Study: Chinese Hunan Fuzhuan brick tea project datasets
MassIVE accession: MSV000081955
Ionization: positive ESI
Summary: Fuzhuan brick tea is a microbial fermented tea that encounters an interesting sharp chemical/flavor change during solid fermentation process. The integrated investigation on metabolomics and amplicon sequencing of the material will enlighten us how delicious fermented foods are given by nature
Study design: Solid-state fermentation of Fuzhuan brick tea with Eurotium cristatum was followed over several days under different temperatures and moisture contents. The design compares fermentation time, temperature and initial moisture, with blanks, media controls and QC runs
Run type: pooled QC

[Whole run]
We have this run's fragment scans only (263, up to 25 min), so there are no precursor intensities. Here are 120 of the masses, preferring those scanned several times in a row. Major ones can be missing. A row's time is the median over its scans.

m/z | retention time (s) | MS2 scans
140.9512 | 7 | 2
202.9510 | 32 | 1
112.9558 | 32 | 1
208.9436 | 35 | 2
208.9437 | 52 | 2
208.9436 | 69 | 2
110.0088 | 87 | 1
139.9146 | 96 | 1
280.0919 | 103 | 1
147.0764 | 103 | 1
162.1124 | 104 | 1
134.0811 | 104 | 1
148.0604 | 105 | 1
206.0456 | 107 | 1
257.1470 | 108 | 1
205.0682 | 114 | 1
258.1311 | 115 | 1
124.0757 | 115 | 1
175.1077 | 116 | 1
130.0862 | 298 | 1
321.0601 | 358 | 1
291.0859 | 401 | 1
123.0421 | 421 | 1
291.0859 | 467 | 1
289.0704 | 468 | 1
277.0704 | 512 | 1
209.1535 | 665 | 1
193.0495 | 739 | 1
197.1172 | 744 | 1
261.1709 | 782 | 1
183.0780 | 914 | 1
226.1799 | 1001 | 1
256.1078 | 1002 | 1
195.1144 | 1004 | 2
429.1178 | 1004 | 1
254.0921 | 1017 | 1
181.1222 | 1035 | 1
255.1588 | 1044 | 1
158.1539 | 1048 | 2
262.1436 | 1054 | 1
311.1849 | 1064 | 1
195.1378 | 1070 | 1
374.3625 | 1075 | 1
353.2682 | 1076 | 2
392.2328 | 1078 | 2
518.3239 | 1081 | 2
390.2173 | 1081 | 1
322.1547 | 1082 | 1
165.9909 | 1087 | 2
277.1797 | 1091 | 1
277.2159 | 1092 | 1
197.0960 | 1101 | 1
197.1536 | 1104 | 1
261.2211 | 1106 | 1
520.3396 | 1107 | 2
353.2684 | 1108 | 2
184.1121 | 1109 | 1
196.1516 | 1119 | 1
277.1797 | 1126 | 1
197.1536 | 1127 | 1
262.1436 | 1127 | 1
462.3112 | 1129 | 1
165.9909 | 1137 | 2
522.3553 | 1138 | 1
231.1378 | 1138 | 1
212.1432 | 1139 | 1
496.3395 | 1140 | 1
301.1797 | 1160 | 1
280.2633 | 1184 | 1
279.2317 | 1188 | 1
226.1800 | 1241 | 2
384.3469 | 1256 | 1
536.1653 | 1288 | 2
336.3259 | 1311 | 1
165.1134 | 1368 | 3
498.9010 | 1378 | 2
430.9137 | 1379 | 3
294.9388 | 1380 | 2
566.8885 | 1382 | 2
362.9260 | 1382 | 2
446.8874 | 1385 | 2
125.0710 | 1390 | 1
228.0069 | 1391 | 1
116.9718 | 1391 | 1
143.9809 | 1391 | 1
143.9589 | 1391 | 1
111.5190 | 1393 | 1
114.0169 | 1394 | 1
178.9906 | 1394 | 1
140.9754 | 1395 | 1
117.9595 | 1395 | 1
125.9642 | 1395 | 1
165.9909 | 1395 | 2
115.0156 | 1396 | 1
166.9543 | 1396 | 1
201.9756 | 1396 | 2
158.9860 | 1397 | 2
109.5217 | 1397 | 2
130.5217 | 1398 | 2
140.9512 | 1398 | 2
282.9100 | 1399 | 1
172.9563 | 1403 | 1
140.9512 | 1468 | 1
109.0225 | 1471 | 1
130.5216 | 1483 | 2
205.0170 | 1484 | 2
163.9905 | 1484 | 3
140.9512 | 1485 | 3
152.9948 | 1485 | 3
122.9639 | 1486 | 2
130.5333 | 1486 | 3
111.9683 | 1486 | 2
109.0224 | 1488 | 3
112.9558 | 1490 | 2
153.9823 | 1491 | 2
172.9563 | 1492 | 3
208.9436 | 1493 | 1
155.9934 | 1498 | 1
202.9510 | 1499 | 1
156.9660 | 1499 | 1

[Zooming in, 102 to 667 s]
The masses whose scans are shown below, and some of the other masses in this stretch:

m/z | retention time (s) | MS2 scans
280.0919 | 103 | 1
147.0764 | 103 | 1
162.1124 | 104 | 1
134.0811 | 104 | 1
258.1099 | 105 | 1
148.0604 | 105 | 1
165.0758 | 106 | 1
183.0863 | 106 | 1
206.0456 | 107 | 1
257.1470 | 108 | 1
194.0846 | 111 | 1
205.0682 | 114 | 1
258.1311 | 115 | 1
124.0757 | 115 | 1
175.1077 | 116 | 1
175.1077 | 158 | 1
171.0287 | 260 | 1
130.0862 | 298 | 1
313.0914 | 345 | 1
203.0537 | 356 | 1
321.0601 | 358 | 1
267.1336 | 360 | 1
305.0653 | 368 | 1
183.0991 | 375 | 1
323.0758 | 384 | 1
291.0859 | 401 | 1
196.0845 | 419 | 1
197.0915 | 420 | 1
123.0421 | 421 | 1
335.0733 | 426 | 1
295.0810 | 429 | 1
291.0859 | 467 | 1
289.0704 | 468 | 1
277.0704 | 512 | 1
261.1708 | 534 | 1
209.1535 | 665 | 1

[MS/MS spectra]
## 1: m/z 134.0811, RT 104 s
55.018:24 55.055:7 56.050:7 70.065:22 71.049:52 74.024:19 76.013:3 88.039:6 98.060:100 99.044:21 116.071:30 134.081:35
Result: Ion C5H12NO3+, likely [M+H]+ of C5H11NO3; structure open. Estimated probability 0.99. Class: Carboxylic acids and derivatives.
Ranked candidates for C5H11NO3 [M+H]+: 5-amino-4-hydroxypentanoic acid, NCC(O)CCC(=O)O (9%); 4-amino-5-hydroxypentanoic acid, NC(CO)CCC(=O)O (5%); other (86%)
Annotated peaks: 55.018: C3H3O+; 55.055: C4H7+ (CH5NO3 lost); 56.050: C3H6N+ (C2H6O3 lost); 70.065: C4H8N+ (CH2O2 + H2O lost); 71.049: C4H7O+ (CH5NO2 lost); 74.024: C2H4NO2+ (C3H8O lost); 88.039: C3H6NO2+ (C2H6O lost); 98.060: C5H8NO+ (2 H2O lost); 99.044: C5H7O2+ (H2O + NH3 lost); 116.071: C5H10NO2+ (H2O lost); 134.081: precursor

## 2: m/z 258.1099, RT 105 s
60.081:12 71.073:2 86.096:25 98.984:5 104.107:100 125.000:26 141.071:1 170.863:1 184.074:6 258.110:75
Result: C8H20NO6P, seen as [M+H]+. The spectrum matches Glycero-3-phosphocholine, C[N+](C)(C)CCOP(=O)([O-])OCC(O)CO (MSI level 2). Isomers are not excluded. (Glycerophospholipids).
Annotated peaks: 60.081: C3H10N+; 86.096: C5H12N+; 98.984: H4O4P+; 104.107: C5H14NO+; 125.000: C2H6O4P+; 184.074: C5H15NO4P+ (C3H6O2 lost); 258.110: precursor

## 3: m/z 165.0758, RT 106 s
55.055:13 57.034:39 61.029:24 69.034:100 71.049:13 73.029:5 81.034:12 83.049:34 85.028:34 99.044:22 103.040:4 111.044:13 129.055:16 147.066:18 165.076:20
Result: The ion is C6H13O5+. Estimated probability 1.00. Class: Organooxygen compounds.
Annotated peaks: 55.055: C4H7+; 57.034: C3H5O+; 61.029: C2H5O2+; 69.034: C4H5O+; 71.049: C4H7O+ (C2H6O4 lost); 73.029: C3H5O2+ (C3H8O3 lost); 81.034: C5H5O+; 83.049: C5H7O+; 85.028: C4H5O2+; 99.044: C5H7O2+; 111.044: C6H7O2+ (3 H2O lost); 129.055: C6H9O3+ (2 H2O lost); 147.066: C6H11O4+ (H2O lost); 165.076: precursor

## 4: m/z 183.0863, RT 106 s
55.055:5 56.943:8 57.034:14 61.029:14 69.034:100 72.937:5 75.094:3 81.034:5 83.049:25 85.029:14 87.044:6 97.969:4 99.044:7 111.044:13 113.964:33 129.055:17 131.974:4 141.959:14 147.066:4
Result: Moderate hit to Mannitol, OCC(O)C(O)C(O)C(O)CO; C6H14O6 as [M+H]+. The formula is firmer than the structure. (Organic oxygen compounds / Organooxygen compounds).
Annotated peaks: 57.034: C3H5O+; 61.029: C2H5O2+; 69.034: C4H5O+; 83.049: C5H7O+; 85.029: C4H5O2+; 87.044: C4H7O2+; 99.044: C5H7O2+; 111.044: C6H7O2+; 129.055: C6H9O3+ (3 H2O lost); 147.066: C6H11O4+ (2 H2O lost)

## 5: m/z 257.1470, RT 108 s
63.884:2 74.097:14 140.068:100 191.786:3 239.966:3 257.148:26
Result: Ion formula probably C10H22N2NaO4+. Estimated probability 0.70. Class: Carboxylic acids and derivatives.
Annotated peaks: 74.097: C4H12N+; 140.068: C5H11NNaO2+; 257.148: precursor

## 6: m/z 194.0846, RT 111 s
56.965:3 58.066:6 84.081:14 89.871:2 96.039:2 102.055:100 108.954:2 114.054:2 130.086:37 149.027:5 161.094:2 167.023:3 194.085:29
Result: Ion C7H16NO3S+, likely [M+H]+ of C7H15NO3S; structure open. Estimated probability 0.97. Class: Carboxylic acids and derivatives.
Ranked candidates for C7H15NO3S [M+H]+: CCNC(CCS(C)=O)C(=O)O (in silico) (19%); other (81%)
Annotated peaks: 58.066: C3H8N+; 84.081: C5H10N+; 102.055: C4H8NO2+ (C3H8OS lost); 130.086: C6H12NO2+ (CH4OS lost); 149.027: C5H9O3S+ (C2H7N lost); 194.085: precursor

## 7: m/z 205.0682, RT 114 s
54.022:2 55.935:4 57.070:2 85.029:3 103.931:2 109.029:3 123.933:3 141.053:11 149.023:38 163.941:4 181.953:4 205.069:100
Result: The ion is C6H14NaO6+. Another ion of the same compound would help confirm this.

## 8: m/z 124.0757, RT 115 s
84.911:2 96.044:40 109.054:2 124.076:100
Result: Ion C7H10NO+, likely [M+H]+ of C7H9NO; structure open. Estimated probability 0.92.
Ranked candidates for C7H9NO [M+H]+: 2-ethoxypyridine, CCOc1ccccn1 (33%); 3-ethoxypyridine, CCOc1cccnc1 (12%); other (55%)
Annotated peaks: 96.044: C5H6NO+ (C2H4 lost); 124.076: precursor

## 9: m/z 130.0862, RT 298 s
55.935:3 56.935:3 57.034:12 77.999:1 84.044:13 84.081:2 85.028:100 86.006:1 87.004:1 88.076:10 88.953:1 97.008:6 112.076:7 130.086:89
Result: The ion is C6H12NO2+. Estimated probability 1.00.
Ranked candidates for C6H11NO2 [M+H]+: N-ethyl-4-hydroxybut-2-enamide, CCNC(=O)C=CCO (15%); other (85%)
Annotated peaks: 57.034: C3H5O+ (C3H7NO lost); 84.044: C4H6NO+ (C2H6O lost); 85.028: C4H5O2+ (C2H7N lost); 88.076: C4H10NO+ (C2H2O lost); 112.076: C6H10NO+ (H2O lost); 130.086: precursor

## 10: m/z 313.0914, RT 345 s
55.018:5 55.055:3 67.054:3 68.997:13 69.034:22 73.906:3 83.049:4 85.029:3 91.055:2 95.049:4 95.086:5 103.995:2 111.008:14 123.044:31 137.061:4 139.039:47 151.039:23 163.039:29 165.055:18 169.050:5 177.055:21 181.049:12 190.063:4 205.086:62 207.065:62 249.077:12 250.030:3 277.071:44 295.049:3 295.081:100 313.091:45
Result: The ion is C14H17O8+. Estimated probability 0.92.
Annotated peaks: 55.018: C3H3O+; 68.997: C3HO2+; 69.034: C4H5O+; 95.049: C6H7O+; 95.086: C7H11+; 111.008: C5H3O3+; 123.044: C7H7O2+; 139.039: C7H7O3+; 151.039: C8H7O3+; 163.039: C9H7O3+; 165.055: C9H9O3+; 169.050: C8H9O4+; 177.055: C10H9O3+; 181.049: C9H9O4+; 205.086: C12H13O3+; 207.065: C11H11O4+; 249.077: C13H13O5+ (CH2O2 + H2O lost); 277.071: C14H13O6+ (2 H2O lost); 295.081: C14H15O7+ (H2O lost); 313.091: precursor

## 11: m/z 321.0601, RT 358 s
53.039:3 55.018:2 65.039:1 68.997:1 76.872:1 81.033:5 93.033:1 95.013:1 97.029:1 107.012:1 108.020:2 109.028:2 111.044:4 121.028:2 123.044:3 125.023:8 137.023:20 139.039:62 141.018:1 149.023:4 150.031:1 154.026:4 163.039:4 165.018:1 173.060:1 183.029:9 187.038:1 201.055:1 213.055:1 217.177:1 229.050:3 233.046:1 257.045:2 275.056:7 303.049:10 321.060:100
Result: The ion is C15H13O8+. Estimated probability 0.99. Class: Benzopyrans.
Annotated peaks: 53.039: C4H5+; 81.033: C5H5O+; 111.044: C6H7O2+; 123.044: C7H7O2+; 125.023: C6H5O3+; 137.023: C7H5O3+; 139.039: C7H7O3+; 149.023: C8H5O3+; 163.039: C9H7O3+; 183.029: C8H7O5+; 229.050: C13H9O4+ (C2H4O4 lost); 303.049: C15H11O7+ (H2O lost); 321.060: precursor

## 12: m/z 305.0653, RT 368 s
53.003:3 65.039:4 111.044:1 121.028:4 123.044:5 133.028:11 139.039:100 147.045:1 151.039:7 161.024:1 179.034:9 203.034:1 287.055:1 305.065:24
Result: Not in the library, but it fragments like teadenol A (C=C1C=C(C(=O)O)OC2Cc3c(O)cc(O)cc3OC12) offset by +27.9949 = +CO. 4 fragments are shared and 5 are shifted. Ion C15H13O7+, neutral C15H12O7. The link is tentative.
Annotated peaks: 65.039: C5H5+; 111.044: C6H7O2+; 121.028: C7H5O2+; 123.044: C7H7O2+; 133.028: C8H5O2+; 139.039: C7H7O3+; 147.045: C9H7O2+; 151.039: C8H7O3+; 179.034: C9H7O4+; 287.055: C15H11O6+ (H2O lost); 305.065: precursor

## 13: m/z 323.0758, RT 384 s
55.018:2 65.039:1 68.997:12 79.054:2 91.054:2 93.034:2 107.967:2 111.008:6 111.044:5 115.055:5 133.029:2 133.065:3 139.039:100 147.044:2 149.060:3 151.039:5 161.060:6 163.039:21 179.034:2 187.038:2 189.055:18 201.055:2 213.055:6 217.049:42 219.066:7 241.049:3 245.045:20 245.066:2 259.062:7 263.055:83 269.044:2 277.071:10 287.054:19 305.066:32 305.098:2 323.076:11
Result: Ion C15H15O8+, likely [M+H]+ of C15H14O8; structure open. Estimated probability 0.98. Class: Benzopyrans.
Ranked candidates for C15H14O8 [M+H]+: O=C(O)CC1OC(=O)C=C1C1Oc2cc(O)cc(O)c2CC1O (21%); O=C(O)CC12OC(=O)CC1OC1Cc3c(O)cc(O)cc3OC12 (10%); O=C1C=C(C2Oc3cc(O)cc(O)c3CC2O)CC(C(=O)O)O1 (4%); other (65%)
Annotated peaks: 68.997: C3HO2+; 111.008: C5H3O3+; 111.044: C6H7O2+; 115.055: C9H7+; 139.039: C7H7O3+; 151.039: C8H7O3+; 161.060: C10H9O2+; 163.039: C9H7O3+; 189.055: C11H9O3+; 213.055: C13H9O3+; 217.049: C12H9O4+; 219.066: C12H11O4+; 245.045: C13H9O5+ (C2H6O3 lost); 263.055: C13H11O6+ (C2H4O2 lost); 277.071: C14H13O6+ (CH2O2 lost); 287.054: C15H11O6+ (2 H2O lost); 305.066: C15H13O7+ (H2O lost); 323.076: precursor

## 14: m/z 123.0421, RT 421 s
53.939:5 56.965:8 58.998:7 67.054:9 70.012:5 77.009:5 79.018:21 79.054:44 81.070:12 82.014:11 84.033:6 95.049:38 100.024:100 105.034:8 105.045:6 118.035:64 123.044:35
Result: Low-mass fragments fit 79.018 C5H3O+, 67.054 C5H7+. No formula scored well. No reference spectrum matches.

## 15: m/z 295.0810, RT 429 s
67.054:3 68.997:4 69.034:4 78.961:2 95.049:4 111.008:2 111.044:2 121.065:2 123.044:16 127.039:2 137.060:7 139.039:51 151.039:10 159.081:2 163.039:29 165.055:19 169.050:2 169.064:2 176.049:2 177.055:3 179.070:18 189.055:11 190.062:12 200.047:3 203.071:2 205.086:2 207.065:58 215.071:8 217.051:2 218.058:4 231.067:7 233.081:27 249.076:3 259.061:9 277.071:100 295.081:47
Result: Ion C14H15O7+, likely [M+H]+ of C14H14O7; structure open. Estimated probability 0.91.
Annotated peaks: 68.997: C3HO2+; 69.034: C4H5O+; 95.049: C6H7O+; 123.044: C7H7O2+; 137.060: C8H9O2+; 139.039: C7H7O3+; 151.039: C8H7O3+; 163.039: C9H7O3+; 165.055: C9H9O3+; 179.070: C10H11O3+; 189.055: C11H9O3+; 190.062: C11H10O3+•; 207.065: C11H11O4+ (C3H4O3 lost); 215.071: C13H11O3+ (CH4O4 lost); 233.081: C13H13O4+ (CH2O3 lost); 259.061: C14H11O5+ (2 H2O lost); 277.071: C14H13O6+ (H2O lost); 295.081: precursor

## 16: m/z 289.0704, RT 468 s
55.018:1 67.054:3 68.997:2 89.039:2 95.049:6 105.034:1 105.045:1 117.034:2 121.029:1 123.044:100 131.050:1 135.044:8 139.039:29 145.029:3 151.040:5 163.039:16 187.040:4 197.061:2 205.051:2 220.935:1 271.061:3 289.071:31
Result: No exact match. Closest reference: 3`,4,4`,5,7-Pentahydroxyflavan, Oc1cc(O)c2c(c1)OC(c1ccc(O)c(O)c1)CC2O ([M+H]+ 291.0863), shifted by -2.0157 (-H2). (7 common, 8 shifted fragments) Formula C15H12O6, [M+H]+. Likely change: two fewer hydrogens (one more ring or double bond). The link is tentative.
Annotated peaks: 55.018: C3H3O+; 67.054: C5H7+; 68.997: C3HO2+; 89.039: C7H5+; 95.049: C6H7O+; 117.034: C8H5O+; 121.029: C7H5O2+; 123.044: C7H7O2+; 131.050: C9H7O+; 135.044: C8H7O2+; 139.039: C7H7O3+; 145.029: C9H5O2+; 151.040: C8H7O3+; 163.039: C9H7O3+; 187.040: C11H7O3+; 289.071: precursor

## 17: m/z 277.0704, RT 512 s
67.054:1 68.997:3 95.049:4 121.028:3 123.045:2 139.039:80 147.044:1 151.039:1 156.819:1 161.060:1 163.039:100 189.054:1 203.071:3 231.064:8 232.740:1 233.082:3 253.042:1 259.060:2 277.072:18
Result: Tentative: teadenol A (C14H12O6, [M+H]+), C=C1C=C(C(=O)O)OC2Cc3c(O)cc(O)cc3OC12, or a close isomer. Compound class: Organoheterocyclic compounds / Benzopyrans.
Annotated peaks: 67.054: C5H7+; 68.997: C3HO2+; 95.049: C6H7O+; 139.039: C7H7O3+; 147.044: C9H7O2+; 151.039: C8H7O3+; 163.039: C9H7O3+; 203.071: C12H11O3+ (C2H2O3 lost); 231.064: C13H11O4+ (CH2O2 lost); 259.060: C14H11O5+ (H2O lost); 277.072: precursor

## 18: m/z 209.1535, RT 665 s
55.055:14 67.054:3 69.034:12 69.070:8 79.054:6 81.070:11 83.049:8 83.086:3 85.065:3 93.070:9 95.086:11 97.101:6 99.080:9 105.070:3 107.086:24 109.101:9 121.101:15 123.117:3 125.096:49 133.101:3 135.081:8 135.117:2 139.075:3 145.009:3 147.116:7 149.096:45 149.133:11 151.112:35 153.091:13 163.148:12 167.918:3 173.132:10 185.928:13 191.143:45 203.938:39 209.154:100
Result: The ion is C13H21O2+. Estimated probability 1.00.
Annotated peaks: 55.055: C4H7+; 67.054: C5H7+; 69.034: C4H5O+; 69.070: C5H9+; 79.054: C6H7+; 81.070: C6H9+; 83.049: C5H7O+; 83.086: C6H11+; 85.065: C5H9O+; 93.070: C7H9+; 95.086: C7H11+; 97.101: C7H13+; 99.080: C6H11O+; 105.070: C8H9+; 107.086: C8H11+; 109.101: C8H13+; 121.101: C9H13+ (C4H8O2 lost); 123.117: C9H15+ (C4H6O2 lost); 125.096: C8H13O+ (C5H8O lost); 133.101: C10H13+ (C3H8O2 lost); 135.081: C9H11O+ (C4H10O lost); 135.117: C10H15+ (C3H6O2 lost); 139.075: C8H11O2+ (C5H10 lost); 147.116: C11H15+ (C2H6O2 lost); 149.096: C10H13O+ (C3H8O lost); 149.133: C11H17+ (C2H4O2 lost); 151.112: C10H15O+ (C3H6O lost); 153.091: C9H13O2+ (C4H8 lost); 163.148: C12H19+ (CH2O2 lost); 173.132: C13H17+ (2 H2O lost); 191.143: C13H19O+ (H2O lost); 209.154: precursor

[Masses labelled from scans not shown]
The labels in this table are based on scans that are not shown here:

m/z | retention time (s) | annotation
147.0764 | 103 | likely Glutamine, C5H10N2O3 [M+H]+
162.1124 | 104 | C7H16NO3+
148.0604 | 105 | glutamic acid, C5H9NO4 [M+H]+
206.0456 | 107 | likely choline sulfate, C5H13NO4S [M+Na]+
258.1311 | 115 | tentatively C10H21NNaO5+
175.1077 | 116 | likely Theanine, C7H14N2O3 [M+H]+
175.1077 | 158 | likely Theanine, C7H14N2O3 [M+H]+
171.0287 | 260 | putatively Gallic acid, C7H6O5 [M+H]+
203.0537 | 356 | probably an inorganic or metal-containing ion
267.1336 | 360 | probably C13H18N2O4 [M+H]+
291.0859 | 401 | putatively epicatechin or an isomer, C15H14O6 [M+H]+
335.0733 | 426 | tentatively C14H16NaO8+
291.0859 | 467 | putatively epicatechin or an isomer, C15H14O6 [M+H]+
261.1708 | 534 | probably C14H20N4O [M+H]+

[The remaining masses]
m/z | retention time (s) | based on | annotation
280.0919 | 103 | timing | probably [M+Na]+ of the molecule that gives 258.1099 (putatively Glycero-3-phosphocholine)
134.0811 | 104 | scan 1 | probably C5H11NO3 [M+H]+
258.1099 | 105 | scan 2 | putatively Glycero-3-phosphocholine, C8H20NO6P [M+H]+
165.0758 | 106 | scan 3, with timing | probably [M+H-H2O]+ of the molecule that gives 183.0863 (tentatively Mannitol or an isomer)
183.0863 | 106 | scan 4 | tentatively Mannitol or an isomer, C6H14O6 [M+H]+
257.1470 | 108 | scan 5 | tentatively C10H22N2NaO4+
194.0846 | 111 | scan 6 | probably C7H15NO3S [M+H]+
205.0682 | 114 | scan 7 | probably C6H14NaO6+
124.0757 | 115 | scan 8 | probably C7H9NO [M+H]+
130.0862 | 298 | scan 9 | C6H12NO2+
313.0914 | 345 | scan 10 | C14H17O8+
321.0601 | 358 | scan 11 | C15H13O8+
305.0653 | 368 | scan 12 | C15H13O7+
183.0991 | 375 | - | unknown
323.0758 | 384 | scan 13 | probably C15H14O8 [M+H]+
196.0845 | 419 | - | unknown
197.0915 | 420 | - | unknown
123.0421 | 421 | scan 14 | unknown
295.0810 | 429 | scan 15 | probably C14H14O7 [M+H]+
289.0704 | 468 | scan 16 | probably C15H12O6 [M+H]+
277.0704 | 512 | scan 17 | tentatively teadenol A or an isomer, C14H12O6 [M+H]+
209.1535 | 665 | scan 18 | C13H21O2+

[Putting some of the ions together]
- At 105 s, 2 masses probably come from one molecule, putatively Glycero-3-phosphocholine (C8H20NO6P): 258.1099 [M+H]+ and 280.0919 [M+Na]+.
- At 106 s, 2 masses probably come from one molecule, tentatively Mannitol or an isomer (C6H14O6): 183.0863 [M+H]+ and 165.0758 [M+H-H2O]+.